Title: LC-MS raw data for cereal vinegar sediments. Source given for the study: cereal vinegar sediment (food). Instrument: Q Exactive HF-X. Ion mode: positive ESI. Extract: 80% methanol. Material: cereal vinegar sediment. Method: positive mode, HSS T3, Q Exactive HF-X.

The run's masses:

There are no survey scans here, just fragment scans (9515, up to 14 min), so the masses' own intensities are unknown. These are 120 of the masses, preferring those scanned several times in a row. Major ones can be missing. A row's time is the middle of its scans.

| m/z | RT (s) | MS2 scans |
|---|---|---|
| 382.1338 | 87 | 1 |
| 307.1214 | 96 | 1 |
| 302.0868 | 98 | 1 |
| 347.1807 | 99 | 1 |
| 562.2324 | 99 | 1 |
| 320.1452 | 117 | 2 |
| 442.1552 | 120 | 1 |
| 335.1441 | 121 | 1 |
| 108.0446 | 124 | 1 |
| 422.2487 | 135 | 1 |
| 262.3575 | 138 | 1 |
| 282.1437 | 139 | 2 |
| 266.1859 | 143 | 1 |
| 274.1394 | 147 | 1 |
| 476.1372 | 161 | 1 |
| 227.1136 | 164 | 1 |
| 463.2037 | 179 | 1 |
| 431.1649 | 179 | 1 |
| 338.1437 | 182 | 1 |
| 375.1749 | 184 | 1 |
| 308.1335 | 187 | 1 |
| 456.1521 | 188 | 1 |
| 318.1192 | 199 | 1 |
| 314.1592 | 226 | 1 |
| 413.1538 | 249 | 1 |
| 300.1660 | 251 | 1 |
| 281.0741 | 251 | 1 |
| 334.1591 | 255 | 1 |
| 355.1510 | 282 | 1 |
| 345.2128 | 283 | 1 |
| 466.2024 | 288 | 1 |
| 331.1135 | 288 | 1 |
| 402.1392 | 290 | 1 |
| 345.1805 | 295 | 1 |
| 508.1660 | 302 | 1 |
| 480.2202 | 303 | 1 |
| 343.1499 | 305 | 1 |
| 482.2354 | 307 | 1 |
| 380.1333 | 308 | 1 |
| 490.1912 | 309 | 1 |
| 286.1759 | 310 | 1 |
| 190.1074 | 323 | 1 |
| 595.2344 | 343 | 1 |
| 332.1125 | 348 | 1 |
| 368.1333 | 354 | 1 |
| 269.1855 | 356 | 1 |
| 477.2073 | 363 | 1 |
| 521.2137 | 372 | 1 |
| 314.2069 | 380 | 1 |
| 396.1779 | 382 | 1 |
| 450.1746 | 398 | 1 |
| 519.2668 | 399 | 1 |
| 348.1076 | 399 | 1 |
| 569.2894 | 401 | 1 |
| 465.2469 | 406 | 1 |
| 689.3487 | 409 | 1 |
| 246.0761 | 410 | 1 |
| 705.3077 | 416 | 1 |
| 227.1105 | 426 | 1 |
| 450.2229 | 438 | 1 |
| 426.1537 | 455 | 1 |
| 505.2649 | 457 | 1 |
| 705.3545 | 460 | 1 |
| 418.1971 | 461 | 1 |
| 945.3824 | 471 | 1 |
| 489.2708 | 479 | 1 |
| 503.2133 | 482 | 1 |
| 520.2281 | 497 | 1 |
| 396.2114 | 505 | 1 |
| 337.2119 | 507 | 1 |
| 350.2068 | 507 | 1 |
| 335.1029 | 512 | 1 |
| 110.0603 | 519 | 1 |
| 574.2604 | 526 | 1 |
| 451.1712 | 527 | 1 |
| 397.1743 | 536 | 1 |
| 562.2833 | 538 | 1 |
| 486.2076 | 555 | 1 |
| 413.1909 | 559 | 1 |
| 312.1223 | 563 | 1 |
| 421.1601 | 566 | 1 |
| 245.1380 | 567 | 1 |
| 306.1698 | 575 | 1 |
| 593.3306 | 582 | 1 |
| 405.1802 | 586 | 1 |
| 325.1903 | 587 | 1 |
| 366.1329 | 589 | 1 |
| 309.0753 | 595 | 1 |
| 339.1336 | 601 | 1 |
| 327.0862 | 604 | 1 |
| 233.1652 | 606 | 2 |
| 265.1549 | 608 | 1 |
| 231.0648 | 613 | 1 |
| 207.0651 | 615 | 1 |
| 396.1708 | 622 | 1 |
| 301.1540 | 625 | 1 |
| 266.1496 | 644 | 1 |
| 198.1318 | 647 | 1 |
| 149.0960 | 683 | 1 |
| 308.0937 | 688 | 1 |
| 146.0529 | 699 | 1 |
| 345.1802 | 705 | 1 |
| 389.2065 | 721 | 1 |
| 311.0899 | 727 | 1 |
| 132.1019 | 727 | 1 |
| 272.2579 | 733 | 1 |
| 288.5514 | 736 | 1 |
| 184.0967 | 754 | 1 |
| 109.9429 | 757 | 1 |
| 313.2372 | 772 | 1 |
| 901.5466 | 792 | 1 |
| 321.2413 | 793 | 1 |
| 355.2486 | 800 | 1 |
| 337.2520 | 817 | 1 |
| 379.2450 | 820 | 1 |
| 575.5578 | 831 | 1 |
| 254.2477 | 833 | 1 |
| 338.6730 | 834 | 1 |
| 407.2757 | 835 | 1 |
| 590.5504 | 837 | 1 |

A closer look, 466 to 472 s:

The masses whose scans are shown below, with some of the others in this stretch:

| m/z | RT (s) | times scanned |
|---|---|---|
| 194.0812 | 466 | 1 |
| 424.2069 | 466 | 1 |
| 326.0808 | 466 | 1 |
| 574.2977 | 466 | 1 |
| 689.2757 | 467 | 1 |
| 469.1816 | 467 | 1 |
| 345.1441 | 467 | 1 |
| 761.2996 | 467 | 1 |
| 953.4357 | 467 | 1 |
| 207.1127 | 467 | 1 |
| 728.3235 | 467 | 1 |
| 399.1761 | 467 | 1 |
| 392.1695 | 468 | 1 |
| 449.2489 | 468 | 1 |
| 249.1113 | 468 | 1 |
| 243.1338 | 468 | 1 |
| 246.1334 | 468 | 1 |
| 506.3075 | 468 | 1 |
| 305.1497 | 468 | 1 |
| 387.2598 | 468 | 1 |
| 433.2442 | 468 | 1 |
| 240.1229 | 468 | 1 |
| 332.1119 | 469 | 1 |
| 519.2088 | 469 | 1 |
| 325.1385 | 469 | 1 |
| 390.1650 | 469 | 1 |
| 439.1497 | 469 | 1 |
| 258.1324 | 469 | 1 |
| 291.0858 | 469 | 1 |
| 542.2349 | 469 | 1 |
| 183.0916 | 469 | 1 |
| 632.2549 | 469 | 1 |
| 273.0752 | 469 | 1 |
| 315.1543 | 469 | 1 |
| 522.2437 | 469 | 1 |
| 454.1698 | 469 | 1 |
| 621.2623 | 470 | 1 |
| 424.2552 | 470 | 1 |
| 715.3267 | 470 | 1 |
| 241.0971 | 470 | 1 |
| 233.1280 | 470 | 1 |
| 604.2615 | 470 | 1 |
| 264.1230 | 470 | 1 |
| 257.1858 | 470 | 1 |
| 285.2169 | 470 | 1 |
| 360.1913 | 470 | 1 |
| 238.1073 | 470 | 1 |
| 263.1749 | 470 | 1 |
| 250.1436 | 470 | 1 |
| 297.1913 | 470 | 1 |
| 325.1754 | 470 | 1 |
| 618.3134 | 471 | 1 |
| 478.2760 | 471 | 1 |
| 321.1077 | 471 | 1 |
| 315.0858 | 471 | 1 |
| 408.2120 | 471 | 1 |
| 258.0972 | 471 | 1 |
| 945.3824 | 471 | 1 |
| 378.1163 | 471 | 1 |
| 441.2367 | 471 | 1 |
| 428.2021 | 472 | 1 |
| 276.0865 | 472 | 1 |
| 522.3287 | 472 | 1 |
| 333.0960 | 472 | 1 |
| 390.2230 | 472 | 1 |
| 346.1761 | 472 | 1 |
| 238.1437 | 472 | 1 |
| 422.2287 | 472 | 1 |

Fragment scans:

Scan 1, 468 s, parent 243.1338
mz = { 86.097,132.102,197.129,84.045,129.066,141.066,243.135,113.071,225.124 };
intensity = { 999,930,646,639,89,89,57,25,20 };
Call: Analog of Pyroglutamylvaline (CC(C)C(NC(=O)C1CCC(=O)N1)C(=O)O); mass difference +14.0157, +CH2. Likely C11H18N2O4, observed as [M+H]+. Likely change: one more CH2 (methylated form or homolog). Treat the relationship as a lead only.

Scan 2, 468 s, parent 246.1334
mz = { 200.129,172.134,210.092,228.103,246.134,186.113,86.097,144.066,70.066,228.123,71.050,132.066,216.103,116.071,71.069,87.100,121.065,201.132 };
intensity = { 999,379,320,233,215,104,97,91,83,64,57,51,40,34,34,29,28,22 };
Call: C11H20NO5+; most likely C11H19NO5 as [M+H]+. No structure assigned.

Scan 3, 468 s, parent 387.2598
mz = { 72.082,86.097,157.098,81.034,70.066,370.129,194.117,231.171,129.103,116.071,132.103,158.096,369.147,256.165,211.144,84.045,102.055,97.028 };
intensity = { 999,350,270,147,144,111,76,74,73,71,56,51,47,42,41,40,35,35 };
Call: C18H35N4O5+; most likely C18H34N4O5 as [M+H]+. No structure assigned.

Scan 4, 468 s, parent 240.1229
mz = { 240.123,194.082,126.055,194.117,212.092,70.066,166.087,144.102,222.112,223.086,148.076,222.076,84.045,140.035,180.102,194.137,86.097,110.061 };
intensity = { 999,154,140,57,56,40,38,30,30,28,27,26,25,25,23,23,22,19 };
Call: C12H18NO4+; most likely C12H17NO4 as [M+H]+. No structure assigned.

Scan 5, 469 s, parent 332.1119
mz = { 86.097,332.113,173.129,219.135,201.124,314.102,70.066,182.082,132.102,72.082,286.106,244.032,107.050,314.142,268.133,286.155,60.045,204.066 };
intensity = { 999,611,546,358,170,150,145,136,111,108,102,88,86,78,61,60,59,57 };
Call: Losses from the precursor: H2O to 314.102. Ion formula C17H18NO6+; adduct and structure open.

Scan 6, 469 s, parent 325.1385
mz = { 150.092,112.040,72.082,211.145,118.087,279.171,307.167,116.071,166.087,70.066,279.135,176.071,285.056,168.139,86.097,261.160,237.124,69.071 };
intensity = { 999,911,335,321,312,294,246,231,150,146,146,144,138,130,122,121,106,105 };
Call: Losses from the precursor: CH2O2 to 279.135. C15H21N2O6+; most likely C15H20N2O6 as [M+H]+. No structure assigned.

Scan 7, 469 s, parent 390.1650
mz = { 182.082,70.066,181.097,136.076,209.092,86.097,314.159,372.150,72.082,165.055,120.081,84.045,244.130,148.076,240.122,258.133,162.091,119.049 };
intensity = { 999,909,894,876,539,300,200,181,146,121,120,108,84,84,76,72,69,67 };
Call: By mass alone: 136.076 C8H10NO+, 120.081 C8H10N+, 86.097 C5H12N+, 72.082 C4H10N+, 70.066 C4H8N+. Commonly read as 136.076 (tyrosine immonium), 86.097 (leucine or isoleucine immonium), 70.066 (proline immonium), though other structures fit. Tentative formulas, best first: C19H24N3O6+, score 0.62. If right, neutral C19H23N3O6, [M+H]+.

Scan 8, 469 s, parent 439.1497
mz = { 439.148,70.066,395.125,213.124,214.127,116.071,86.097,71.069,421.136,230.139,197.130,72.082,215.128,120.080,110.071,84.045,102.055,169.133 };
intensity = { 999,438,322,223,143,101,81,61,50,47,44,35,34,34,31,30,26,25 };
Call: By mass alone: 116.071 C5H10NO2+, 110.071 C5H8N3+, 86.097 C5H12N+, 72.082 C4H10N+, 70.066 C4H8N+. Commonly read as 86.097 (leucine or isoleucine immonium), 70.066 (proline immonium), though other structures fit.

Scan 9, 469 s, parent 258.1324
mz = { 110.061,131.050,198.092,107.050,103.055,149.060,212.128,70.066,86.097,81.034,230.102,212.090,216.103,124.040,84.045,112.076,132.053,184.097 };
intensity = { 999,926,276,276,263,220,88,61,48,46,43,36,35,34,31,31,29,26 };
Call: By mass alone: 110.061 C6H8NO+, 107.050 C7H7O+, 103.055 C8H7+, 70.066 C4H8N+.

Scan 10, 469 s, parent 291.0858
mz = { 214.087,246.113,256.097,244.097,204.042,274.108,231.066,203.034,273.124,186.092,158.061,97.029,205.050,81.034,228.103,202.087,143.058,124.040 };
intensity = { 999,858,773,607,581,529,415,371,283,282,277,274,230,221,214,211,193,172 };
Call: Likely metal adduct ion.

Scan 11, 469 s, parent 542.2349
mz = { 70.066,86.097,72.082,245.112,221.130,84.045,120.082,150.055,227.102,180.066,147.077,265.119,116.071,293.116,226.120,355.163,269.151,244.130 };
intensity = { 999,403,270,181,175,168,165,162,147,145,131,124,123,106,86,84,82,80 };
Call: By mass alone: 120.082 C8H10N+, 86.097 C5H12N+, 84.045 C4H6NO+, 72.082 C4H10N+, 70.066 C4H8N+. Commonly read as 120.082 (phenylalanine immonium), 86.097 (leucine or isoleucine immonium), 84.045 (glutamate or glutamine fragment), though other structures fit.

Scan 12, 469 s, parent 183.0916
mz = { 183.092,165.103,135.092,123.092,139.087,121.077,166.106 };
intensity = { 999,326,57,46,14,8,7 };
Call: Unassigned.

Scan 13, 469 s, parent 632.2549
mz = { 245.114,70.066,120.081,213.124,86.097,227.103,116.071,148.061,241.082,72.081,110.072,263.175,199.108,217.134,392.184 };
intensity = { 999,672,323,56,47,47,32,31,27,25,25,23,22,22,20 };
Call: By mass alone: 120.081 C8H10N+, 70.066 C4H8N+. Commonly read as 120.081 (phenylalanine immonium), 70.066 (proline immonium), though other structures fit.

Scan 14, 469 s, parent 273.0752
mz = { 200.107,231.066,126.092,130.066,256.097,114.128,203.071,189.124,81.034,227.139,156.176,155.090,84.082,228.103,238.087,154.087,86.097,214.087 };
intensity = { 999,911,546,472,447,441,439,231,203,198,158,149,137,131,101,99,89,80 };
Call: Losses from the precursor: C2H2O to 231.066. By mass alone: 154.087 C8H12NO2+, 130.066 C9H8N+, 126.092 C7H12NO+, 84.082 C5H10N+, 81.034 C5H5O+. Commonly read as 130.066 (indole methylene), though other structures fit.

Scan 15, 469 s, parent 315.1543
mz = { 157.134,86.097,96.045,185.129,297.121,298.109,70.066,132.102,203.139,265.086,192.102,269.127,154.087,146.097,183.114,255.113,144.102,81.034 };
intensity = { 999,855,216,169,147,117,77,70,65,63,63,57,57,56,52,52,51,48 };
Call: By mass alone: 157.134 C8H17N2O+, 132.102 C6H14NO2+, 96.045 C5H6NO+, 86.097 C5H12N+, 70.066 C4H8N+. Commonly read as 86.097 (leucine or isoleucine immonium), though other structures fit. Tentative formulas, best first: C14H23N2O6+, score 0.43.

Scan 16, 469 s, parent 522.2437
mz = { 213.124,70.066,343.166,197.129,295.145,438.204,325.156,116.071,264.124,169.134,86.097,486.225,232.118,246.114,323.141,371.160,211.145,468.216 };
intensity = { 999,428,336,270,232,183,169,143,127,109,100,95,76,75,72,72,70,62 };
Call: C25H36N3O9+; most likely C25H35N3O9 as [M+H]+. No structure assigned. Class: Carboxylic acids and derivatives.
Chance of each structure for C25H35N3O9 [M+H]+: O=C(CNC(Cc1ccccc1)C(=O)N1CCCC1C(=O)N1CCCC1C(=O)O)C(O)C(O)C(O)CO (in silico) 16%; none of these 84%

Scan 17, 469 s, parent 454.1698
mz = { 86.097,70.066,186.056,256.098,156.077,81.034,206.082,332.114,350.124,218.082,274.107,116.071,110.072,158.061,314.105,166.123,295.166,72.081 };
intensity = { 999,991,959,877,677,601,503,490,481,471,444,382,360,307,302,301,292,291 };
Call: By mass alone: 156.077 C6H10N3O2+, 116.071 C5H10NO2+, 86.097 C5H12N+, 81.034 C5H5O+, 70.066 C4H8N+. Commonly read as 86.097 (leucine or isoleucine immonium), 70.066 (proline immonium), though other structures fit.

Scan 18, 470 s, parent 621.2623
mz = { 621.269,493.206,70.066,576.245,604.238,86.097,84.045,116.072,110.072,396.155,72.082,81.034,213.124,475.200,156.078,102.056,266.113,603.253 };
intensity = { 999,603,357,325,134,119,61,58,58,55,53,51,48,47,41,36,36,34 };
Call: Losses from the precursor: NH3 to 604.238, CH3NO to 576.245. Best ion formula, uncertain: C29H38N6NaO8+. Another ion of the same compound would help confirm this.

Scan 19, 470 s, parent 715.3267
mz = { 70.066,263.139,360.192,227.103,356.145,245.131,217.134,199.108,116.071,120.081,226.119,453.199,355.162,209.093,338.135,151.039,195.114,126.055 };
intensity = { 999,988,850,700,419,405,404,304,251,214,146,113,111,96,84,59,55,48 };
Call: By mass alone: 120.081 C8H10N+, 116.071 C5H10NO2+, 70.066 C4H8N+. Commonly read as 120.081 (phenylalanine immonium), 70.066 (proline immonium), though other structures fit.

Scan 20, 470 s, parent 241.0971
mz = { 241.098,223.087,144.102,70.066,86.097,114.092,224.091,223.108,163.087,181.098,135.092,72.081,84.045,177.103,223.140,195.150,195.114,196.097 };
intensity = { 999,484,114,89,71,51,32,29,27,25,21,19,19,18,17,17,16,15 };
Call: Losses from the precursor: H2O to 223.087. Best ion formula, uncertain: C14H13N2O2+.

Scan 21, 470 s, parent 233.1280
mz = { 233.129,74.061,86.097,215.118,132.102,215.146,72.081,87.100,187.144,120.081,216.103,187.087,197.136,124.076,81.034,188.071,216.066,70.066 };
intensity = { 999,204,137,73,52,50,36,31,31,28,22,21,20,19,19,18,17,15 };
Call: Ion formula C13H17N2O2+; adduct and structure open.

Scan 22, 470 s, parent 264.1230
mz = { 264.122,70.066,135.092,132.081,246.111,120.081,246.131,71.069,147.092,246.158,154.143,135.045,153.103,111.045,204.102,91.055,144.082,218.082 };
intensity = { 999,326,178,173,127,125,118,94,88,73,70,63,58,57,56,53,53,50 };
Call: Losses from the precursor: C2H6O to 218.082, C2H4O2 to 204.102, C5H8O4 to 132.081. By mass alone: 147.092 C9H11N2+, 135.092 C8H11N2+, 132.081 C9H10N+, 120.081 C8H10N+, 70.066 C4H8N+. Commonly read as 120.081 (phenylalanine immonium), 70.066 (proline immonium), though other structures fit.

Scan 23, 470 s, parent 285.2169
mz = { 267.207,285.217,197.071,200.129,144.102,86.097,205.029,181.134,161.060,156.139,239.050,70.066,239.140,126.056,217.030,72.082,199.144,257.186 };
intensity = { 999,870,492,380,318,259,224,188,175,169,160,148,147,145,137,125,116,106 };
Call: Losses from the precursor: H2O to 267.207. Best ion formula, uncertain: C15H29N2O3+.

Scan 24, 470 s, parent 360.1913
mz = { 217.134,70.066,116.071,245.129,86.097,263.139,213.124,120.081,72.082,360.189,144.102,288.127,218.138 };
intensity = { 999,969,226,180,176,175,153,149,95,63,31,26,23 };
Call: [M+H]+ of C19H25N3O4; probably Pro-Phe-Pro, O=C(NC(Cc1ccccc1)C(=O)N1CCCC1C(=O)O)C1CCCN1 or a near isomer.

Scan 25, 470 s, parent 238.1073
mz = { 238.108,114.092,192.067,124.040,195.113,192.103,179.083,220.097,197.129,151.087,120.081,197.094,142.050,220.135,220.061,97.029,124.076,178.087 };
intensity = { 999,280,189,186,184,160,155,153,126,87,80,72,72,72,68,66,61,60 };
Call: Ion formula C12H16NO4+; adduct and structure open.

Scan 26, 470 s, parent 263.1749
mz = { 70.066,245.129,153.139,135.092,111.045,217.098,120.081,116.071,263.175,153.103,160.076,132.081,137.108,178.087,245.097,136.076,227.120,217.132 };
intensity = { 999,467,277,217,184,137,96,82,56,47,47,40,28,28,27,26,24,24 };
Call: Best ion formula, uncertain: C15H23N2O2+. May be an in-source fragment.

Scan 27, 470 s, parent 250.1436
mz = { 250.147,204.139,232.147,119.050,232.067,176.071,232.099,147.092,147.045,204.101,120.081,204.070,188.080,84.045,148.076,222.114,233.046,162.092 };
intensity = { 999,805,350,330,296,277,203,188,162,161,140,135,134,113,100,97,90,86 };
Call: Losses from the precursor: C2H4 to 222.114, CH2O2 to 204.139. By mass alone: 120.081 C8H10N+, 84.045 C4H6NO+. Commonly read as 120.081 (phenylalanine immonium), though other structures fit.

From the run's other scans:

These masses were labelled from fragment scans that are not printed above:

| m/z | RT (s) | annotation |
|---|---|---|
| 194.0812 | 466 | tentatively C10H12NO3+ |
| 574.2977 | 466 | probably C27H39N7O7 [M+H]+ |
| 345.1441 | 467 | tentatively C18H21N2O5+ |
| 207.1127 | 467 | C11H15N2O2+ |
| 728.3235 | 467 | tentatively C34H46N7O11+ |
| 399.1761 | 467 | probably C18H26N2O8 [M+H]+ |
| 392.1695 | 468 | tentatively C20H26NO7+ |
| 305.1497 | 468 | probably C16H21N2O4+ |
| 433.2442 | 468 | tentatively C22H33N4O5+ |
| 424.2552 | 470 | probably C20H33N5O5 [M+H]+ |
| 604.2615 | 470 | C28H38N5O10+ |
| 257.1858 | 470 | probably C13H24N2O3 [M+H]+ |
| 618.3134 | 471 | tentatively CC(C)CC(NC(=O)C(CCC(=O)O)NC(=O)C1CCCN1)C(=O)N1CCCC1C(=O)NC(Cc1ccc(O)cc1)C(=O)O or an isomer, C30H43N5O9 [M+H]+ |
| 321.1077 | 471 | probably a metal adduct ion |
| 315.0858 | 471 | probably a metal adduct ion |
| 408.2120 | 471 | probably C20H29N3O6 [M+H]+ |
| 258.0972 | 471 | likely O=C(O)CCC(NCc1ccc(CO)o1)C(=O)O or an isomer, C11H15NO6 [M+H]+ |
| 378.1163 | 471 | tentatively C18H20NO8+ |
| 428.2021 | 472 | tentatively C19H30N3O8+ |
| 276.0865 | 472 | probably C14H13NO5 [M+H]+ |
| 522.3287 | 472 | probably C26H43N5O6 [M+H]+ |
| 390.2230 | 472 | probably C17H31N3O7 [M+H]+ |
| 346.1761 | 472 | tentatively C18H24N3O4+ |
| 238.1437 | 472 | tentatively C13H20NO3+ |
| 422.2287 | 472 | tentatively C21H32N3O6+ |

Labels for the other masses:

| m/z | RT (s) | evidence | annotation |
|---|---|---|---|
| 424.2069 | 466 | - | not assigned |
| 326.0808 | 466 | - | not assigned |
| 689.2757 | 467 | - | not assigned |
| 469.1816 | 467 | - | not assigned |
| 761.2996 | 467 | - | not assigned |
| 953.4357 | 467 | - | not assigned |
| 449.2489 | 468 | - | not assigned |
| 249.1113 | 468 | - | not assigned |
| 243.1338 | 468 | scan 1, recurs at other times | probably C11H18N2O4 [M+H]+ (perhaps background, or a peak's tail) |
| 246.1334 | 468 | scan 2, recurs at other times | probably C11H19NO5 [M+H]+ (perhaps background, or a peak's tail) |
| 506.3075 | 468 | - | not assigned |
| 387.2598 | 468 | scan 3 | probably C18H34N4O5 [M+H]+ |
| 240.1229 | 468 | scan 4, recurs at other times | probably C12H17NO4 [M+H]+ (perhaps background, or a peak's tail) |
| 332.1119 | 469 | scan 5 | probably C17H18NO6+ |
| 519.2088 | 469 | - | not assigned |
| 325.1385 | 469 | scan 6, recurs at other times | probably C15H20N2O6 [M+H]+ (perhaps background, or a peak's tail) |
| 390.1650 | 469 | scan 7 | not assigned |
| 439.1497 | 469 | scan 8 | not assigned |
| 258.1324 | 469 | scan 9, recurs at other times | not assigned (perhaps background, or a peak's tail) |
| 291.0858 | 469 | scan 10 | probably a metal adduct ion |
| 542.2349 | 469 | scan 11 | not assigned |
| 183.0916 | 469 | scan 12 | not assigned |
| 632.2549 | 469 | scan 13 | not assigned |
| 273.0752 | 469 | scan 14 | not assigned |
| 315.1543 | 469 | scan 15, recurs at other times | not assigned (perhaps background, or a peak's tail) |
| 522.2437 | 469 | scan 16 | probably C25H35N3O9 [M+H]+ |
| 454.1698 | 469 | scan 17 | not assigned |
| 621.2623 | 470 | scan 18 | tentatively C29H38N6NaO8+ |
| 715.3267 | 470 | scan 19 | not assigned |
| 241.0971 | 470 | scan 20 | tentatively C14H13N2O2+ |
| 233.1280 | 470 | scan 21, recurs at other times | C13H17N2O2+ (perhaps background, or a peak's tail) |
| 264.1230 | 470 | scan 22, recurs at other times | not assigned (perhaps background, or a peak's tail) |
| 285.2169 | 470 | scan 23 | tentatively C15H29N2O3+ |
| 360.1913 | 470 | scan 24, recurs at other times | likely Pro-Phe-Pro or an isomer, C19H25N3O4 [M+H]+ (perhaps background, or a peak's tail) |
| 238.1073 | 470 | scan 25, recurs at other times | C12H16NO4+ (perhaps background, or a peak's tail) |
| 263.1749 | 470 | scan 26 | tentatively C15H23N2O2+ |
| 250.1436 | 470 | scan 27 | not assigned |
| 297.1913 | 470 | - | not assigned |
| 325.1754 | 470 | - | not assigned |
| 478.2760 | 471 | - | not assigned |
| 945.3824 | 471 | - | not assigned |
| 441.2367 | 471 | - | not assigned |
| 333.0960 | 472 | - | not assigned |